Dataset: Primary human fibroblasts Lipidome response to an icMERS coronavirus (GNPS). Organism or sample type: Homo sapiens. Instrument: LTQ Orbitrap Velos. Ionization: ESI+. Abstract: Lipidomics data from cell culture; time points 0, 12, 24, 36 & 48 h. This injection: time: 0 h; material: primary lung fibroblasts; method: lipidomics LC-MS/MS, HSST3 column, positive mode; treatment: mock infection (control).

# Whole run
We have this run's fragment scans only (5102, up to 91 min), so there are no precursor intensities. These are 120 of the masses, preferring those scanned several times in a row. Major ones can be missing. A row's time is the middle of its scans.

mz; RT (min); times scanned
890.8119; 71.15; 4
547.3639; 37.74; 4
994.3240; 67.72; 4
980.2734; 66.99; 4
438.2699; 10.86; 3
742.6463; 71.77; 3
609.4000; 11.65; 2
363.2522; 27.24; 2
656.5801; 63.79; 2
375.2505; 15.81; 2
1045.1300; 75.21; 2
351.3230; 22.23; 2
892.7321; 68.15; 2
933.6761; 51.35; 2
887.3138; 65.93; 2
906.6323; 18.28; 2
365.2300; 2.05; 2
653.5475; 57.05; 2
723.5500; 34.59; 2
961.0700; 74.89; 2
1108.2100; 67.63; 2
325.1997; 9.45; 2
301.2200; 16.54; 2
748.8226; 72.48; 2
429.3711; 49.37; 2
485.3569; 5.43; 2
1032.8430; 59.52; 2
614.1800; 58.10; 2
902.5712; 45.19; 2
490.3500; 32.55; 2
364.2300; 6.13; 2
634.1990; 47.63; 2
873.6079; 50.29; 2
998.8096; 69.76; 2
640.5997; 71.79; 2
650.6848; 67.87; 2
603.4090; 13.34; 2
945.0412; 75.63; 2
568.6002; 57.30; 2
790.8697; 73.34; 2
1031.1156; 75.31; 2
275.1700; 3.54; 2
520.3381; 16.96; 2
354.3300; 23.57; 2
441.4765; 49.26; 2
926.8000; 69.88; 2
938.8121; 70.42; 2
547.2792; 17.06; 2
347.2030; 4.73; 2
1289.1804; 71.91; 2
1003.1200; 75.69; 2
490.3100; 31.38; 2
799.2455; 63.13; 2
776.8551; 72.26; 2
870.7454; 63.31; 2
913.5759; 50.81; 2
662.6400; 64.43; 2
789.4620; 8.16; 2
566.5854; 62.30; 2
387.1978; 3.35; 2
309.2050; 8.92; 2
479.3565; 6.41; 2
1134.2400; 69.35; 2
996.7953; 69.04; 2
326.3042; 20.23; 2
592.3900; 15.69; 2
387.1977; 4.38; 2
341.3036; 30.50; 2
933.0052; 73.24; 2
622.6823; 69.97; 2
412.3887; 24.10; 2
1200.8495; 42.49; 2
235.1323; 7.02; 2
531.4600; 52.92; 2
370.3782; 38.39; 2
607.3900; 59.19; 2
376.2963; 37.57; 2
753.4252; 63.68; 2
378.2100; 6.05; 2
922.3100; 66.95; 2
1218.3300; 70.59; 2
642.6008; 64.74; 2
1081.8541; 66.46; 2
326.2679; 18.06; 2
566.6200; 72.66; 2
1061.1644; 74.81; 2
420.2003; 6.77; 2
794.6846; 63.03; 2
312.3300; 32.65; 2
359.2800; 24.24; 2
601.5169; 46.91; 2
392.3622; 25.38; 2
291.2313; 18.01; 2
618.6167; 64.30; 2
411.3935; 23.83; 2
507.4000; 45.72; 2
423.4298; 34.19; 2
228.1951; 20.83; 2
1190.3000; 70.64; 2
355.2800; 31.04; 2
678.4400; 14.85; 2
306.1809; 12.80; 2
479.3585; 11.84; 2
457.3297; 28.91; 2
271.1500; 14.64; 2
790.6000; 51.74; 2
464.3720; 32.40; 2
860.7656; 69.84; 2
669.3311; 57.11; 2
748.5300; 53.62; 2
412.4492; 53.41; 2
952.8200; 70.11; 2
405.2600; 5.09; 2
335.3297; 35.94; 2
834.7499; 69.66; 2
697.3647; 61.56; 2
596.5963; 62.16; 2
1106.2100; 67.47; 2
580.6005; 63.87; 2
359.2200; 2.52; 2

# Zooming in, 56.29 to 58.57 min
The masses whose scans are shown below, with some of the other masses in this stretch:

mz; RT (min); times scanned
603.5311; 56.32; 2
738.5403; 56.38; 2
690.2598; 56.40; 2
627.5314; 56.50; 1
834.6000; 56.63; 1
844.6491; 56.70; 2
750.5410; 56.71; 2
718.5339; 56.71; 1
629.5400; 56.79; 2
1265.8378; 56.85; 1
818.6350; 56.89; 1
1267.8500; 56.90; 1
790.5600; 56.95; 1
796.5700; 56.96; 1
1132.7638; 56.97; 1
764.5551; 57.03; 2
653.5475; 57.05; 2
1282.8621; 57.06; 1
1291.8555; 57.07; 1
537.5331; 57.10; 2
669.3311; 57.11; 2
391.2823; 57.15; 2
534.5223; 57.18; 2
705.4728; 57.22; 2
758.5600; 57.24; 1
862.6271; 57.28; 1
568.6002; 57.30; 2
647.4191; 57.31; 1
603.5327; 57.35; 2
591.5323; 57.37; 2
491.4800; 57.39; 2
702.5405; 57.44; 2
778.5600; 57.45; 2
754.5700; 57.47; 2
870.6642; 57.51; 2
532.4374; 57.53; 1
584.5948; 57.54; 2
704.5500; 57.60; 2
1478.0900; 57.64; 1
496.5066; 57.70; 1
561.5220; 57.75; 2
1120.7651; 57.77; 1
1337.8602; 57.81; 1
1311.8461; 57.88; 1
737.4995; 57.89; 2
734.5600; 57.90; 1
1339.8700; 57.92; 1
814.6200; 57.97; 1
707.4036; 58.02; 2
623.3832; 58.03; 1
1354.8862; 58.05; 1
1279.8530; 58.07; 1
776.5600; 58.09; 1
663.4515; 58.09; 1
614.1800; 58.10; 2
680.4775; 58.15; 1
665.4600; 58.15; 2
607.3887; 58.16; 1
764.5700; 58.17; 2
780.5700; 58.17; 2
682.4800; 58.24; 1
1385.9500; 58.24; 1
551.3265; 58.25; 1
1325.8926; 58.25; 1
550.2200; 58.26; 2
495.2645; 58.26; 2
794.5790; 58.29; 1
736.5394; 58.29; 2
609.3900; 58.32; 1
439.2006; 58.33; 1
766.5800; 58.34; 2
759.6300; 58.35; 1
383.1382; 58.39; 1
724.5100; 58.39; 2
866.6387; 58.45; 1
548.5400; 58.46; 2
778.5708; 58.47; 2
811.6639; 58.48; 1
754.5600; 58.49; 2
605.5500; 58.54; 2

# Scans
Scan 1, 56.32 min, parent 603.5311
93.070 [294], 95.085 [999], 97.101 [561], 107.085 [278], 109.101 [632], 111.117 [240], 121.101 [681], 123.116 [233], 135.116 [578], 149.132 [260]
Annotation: C39H71O4+; most likely C39H72O5 as [M+H-H2O]+. No structure assigned.

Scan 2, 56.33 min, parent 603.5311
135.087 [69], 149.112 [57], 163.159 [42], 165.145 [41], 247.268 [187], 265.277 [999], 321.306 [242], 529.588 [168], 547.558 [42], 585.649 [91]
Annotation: The ion is C39H71O4+. A better scan would help confirm this. Much of the strong signal is not assigned to this ion.

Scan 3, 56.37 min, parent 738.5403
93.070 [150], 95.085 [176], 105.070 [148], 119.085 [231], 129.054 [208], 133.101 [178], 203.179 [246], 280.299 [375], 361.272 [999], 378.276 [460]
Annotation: The ion is C42H77NO7P+. Likely class: Glycerophospholipids.

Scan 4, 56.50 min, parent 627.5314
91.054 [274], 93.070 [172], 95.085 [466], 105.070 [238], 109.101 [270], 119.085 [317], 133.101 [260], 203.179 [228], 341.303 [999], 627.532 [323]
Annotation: Fragments: 341.303 C21H41O3+, 119.085 C9H11+, 95.085 C7H11+. C41H71O4+; most likely C41H72O5 as [M+H-H2O]+. No structure assigned.

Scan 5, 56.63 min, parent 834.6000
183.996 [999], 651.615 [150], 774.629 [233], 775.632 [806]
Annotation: Ion formula probably C48H85NO8P+. A better scan would help confirm this.

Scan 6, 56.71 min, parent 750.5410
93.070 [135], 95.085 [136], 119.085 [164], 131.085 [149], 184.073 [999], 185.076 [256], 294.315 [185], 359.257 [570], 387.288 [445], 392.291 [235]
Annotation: Assigned product ions: 387.288 C25H39O3+, 359.257 C23H35O3+, 294.315 C20H40N+, 184.073 C5H15NO4P+. The ion is C43H77NO7P+.

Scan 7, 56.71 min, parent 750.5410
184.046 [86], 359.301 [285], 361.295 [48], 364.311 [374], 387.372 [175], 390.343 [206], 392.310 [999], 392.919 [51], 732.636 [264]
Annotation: Ion formula probably C43H77NO7P+. A better scan would help confirm this.

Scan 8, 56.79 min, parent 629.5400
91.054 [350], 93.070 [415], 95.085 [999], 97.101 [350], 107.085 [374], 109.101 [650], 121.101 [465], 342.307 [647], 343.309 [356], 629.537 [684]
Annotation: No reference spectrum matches. Formula: undetermined. By mass alone: 121.101 C9H13+, 109.101 C8H13+, 107.085 C8H11+, 95.085 C7H11+, 93.070 C7H9+.

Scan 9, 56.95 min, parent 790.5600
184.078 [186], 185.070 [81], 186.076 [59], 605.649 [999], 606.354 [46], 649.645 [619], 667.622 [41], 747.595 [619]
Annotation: Ion formula probably C42H81NO10P+. A better scan would help confirm this. Much of the strong signal is not assigned to this ion.

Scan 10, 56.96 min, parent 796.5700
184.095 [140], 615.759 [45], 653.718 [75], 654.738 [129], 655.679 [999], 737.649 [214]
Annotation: Ion formula probably C45H81NO8P+. What was isolated is the M+2 isotope of that ion.

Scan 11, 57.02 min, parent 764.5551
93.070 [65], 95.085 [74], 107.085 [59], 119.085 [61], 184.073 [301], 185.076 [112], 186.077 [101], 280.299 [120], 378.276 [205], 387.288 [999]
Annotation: Fragment formulas: 387.288 C25H39O3+, 378.276 C19H41NO4P+, 280.299 C19H38N+, 184.073 C5H15NO4P+, 95.085 C7H11+, 93.070 C7H9+. The ion is C44H79NO7P+.

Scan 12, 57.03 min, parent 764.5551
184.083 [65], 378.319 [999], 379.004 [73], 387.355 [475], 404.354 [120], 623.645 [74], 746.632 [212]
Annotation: The ion is C44H79NO7P+. A better scan would help confirm this.

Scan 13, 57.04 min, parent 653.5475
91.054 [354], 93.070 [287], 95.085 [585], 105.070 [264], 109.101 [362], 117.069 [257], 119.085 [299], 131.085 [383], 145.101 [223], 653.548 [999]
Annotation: The ion is C43H73O4+.

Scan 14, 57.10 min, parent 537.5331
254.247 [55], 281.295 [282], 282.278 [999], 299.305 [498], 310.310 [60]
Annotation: C34H69N2O2+; most likely C34H68N2O2 as [M+H]+. No structure assigned.

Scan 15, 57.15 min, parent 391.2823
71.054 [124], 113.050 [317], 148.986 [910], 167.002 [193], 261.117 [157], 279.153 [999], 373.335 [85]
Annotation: Ion formula probably C24H39O4+. A better scan would help confirm this. Much of the strong signal is not assigned to this ion.

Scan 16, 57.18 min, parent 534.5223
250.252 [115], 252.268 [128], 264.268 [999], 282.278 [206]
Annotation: Lipid: Cer 18:1;O2/17:0 (C35H69NO3, [M+H-H2O]+).

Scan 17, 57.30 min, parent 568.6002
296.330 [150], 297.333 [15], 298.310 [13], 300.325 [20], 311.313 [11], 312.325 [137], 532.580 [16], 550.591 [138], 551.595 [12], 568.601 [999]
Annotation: Assigned product ions: 550.591 C37H76NO+, 532.580 C37H74N+, 312.325 C20H42NO+, 300.325 C19H42NO+, 298.310 C19H40NO+, 296.330 C20H42N+. C37H78NO2+; most likely C37H77NO2 as [M+H]+. No structure assigned.
Ranked candidates for C37H77NO2 [M+H]+: 34% 1-[2-hydroxyoctadecyl(methyl)amino]octadecan-2-ol, CCCCCCCCCCCCCCCCC(O)CN(C)CC(O)CCCCCCCCCCCCCCCC; 6% CCCCCCCCCCCCCCCCCC[N+](C)([O-])CC(O)CCCCCCCCCCCCCCCC (in silico); 60% none of these

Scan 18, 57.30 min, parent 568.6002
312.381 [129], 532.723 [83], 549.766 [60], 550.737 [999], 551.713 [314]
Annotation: Ion formula probably C37H78NO2+.

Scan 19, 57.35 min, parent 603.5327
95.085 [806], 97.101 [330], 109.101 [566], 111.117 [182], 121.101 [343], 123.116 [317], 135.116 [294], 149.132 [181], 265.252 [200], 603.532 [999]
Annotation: Assigned product ions: 121.101 C9H13+, 109.101 C8H13+, 95.085 C7H11+. C39H71O4+; most likely C39H72O5 as [M+H-H2O]+. No structure assigned.

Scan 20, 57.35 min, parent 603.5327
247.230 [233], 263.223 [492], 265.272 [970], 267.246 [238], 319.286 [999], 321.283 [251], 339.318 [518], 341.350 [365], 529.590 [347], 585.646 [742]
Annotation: Ion formula probably C39H71O4+.

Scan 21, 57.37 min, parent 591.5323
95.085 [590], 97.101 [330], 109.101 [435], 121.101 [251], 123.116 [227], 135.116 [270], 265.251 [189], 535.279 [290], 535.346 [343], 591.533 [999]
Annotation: C38H71O4+; most likely C38H72O5 as [M+H-H2O]+. No structure assigned. Likely class: Glycerolipids.

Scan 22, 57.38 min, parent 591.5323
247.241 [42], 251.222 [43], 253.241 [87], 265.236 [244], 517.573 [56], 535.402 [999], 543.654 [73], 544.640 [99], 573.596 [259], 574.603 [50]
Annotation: Ion formula probably C38H71O4+. A better scan would help confirm this. Much of the strong signal is not assigned to this ion.

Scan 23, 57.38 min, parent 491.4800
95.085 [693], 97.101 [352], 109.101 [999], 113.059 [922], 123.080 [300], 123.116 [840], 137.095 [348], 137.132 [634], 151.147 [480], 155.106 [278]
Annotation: Ion formula probably C33H63O2+.

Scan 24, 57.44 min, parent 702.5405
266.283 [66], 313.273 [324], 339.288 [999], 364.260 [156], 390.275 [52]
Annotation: The ion is C39H77NO7P+. Likely class: Glycerophospholipids.

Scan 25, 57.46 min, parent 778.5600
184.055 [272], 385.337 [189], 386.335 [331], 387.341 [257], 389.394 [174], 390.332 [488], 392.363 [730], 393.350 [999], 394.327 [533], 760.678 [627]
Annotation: Ion formula probably C45H79NO7P+. What was isolated is the M+2 isotope of that ion.

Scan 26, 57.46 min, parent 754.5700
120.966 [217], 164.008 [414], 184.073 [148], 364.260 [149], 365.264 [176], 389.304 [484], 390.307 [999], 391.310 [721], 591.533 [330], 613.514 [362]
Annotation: Ion formula probably C43H81NO7P+. A better scan would help confirm this.

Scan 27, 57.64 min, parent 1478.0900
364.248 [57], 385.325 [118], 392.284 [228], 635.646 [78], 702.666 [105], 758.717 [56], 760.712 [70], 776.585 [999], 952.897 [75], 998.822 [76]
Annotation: Ion formula probably C82H156N2NaO14P2+. This ion alone may not settle the call. Much of the strong signal is not assigned to this ion.

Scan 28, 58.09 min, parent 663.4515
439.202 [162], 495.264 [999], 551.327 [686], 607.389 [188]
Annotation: [M+H]+, C42H63O4P, CC(C)(C)c1ccc(OP(=O)(Oc2ccc(C(C)(C)C)cc2C(C)(C)C)Oc2ccc(C(C)(C)C)cc2C(C)(C)C)c(C(C)(C)C)c1, Tris(2,4-di-tert-butylphenyl)phosphate [level 2]

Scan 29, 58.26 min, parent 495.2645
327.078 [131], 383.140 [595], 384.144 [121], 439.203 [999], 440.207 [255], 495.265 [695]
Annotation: The ion is C30H40O4P+.

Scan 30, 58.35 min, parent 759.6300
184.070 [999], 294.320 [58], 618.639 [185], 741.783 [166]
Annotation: Ion formula probably C43H88N2O6P+.

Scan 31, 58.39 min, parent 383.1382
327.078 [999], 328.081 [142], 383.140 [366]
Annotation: C22H24O4P+; most likely C22H23O4P as [M+H]+. No structure assigned. A better scan would help confirm this.
Ranked candidates for C22H23O4P [M+H]+: 25% (2-tert-butylphenyl) diphenyl phosphate, CC(C)(C)c1ccccc1OP(=O)(Oc1ccccc1)Oc1ccccc1; 18% (4-tert-butylphenyl) diphenyl phosphate, CC(C)(C)c1ccc(OP(=O)(Oc2ccccc2)Oc2ccccc2)cc1; 57% none of these

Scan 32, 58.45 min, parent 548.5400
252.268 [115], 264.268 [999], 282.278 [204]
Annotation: The fragments point to ceramide: Cer 18:1;O2/18:0, C36H71NO3, [M+H-H2O]+.

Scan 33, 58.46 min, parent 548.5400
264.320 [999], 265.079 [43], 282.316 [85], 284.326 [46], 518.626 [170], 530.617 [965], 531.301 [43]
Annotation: The ion is C36H70NO2+. A better scan would help confirm this. Much of the strong signal is not assigned to this ion.

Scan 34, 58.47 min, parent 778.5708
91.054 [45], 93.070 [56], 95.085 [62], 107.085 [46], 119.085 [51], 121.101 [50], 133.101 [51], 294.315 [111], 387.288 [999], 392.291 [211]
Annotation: The ion is C45H81NO7P+.

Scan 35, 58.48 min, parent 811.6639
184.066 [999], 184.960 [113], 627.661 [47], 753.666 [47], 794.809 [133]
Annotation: Ion formula probably C47H92N2O6P+. A better scan would help confirm this.

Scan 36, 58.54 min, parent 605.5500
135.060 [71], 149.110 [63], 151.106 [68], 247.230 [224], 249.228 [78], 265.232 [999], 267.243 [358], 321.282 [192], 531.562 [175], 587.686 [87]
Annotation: The ion is C39H73O4+. A better scan would help confirm this.

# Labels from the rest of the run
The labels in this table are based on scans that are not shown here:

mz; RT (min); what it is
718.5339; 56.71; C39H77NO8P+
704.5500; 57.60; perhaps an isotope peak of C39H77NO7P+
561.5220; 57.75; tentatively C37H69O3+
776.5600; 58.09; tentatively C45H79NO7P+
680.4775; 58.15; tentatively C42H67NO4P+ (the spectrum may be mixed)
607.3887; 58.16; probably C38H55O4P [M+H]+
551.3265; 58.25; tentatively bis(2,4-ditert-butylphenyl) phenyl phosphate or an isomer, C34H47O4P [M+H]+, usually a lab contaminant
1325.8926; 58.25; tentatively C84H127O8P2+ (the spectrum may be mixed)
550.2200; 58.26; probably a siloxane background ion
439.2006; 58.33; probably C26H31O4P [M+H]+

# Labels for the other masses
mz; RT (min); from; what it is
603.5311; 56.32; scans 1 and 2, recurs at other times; probably C39H72O5 [M+H-H2O]+ (perhaps background, or a peak's tail)
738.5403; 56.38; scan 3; C42H77NO7P+
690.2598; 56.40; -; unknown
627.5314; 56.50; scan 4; probably C41H72O5 [M+H-H2O]+
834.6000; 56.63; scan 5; tentatively C48H85NO8P+
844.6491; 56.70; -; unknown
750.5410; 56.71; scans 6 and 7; C43H77NO7P+
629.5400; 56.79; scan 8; unknown
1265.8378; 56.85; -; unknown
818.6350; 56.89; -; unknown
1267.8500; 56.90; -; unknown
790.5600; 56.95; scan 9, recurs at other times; tentatively C42H81NO10P+ (the spectrum may be mixed) (perhaps background, or a peak's tail)
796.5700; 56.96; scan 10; perhaps an isotope peak of C45H81NO8P+
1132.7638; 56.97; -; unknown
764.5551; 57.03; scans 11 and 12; C44H79NO7P+
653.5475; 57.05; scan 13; C43H73O4+
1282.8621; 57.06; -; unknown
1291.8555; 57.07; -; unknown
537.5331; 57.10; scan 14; probably C34H68N2O2 [M+H]+
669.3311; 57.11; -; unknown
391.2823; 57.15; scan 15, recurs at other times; tentatively C24H39O4+ (the spectrum may be mixed) (perhaps background, or a peak's tail)
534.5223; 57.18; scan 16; Cer 18:1;O2/17:0, C35H69NO3 [M+H-H2O]+
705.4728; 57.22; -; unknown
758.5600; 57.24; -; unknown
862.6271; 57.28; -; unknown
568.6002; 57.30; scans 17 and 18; probably C37H77NO2 [M+H]+
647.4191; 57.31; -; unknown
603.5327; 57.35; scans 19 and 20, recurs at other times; probably C39H72O5 [M+H-H2O]+ (perhaps background, or a peak's tail)
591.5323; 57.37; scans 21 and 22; probably C38H72O5 [M+H-H2O]+
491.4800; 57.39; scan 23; tentatively C33H63O2+
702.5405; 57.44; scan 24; C39H77NO7P+
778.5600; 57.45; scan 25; perhaps an isotope peak of C45H79NO7P+
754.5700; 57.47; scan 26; tentatively C43H81NO7P+
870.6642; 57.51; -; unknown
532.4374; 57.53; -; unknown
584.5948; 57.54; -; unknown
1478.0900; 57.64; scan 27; tentatively C82H156N2NaO14P2+ (the spectrum may be mixed)
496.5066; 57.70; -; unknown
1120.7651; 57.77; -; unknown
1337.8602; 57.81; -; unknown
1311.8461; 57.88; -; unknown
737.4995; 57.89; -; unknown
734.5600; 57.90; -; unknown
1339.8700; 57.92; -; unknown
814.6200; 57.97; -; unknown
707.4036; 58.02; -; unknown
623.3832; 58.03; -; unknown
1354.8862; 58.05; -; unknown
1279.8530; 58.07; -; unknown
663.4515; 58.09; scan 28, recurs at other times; putatively Tris(2,4-di-tert-butylphenyl)phosphate, C42H63O4P [M+H]+, usually a lab contaminant (perhaps background, or a peak's tail)
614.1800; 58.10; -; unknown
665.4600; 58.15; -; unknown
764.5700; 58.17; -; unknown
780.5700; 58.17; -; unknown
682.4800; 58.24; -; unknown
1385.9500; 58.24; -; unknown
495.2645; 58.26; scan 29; C30H40O4P+
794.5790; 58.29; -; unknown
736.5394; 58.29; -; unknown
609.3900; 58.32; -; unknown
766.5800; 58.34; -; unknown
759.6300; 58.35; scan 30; tentatively C43H88N2O6P+
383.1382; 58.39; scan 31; probably C22H23O4P [M+H]+
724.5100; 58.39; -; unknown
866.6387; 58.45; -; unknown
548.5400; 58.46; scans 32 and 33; Cer 18:1;O2/18:0, C36H71NO3 [M+H-H2O]+
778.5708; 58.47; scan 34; C45H81NO7P+
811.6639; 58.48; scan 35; tentatively C47H92N2O6P+
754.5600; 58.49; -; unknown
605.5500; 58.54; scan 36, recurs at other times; probably C39H73O4+ (perhaps background, or a peak's tail)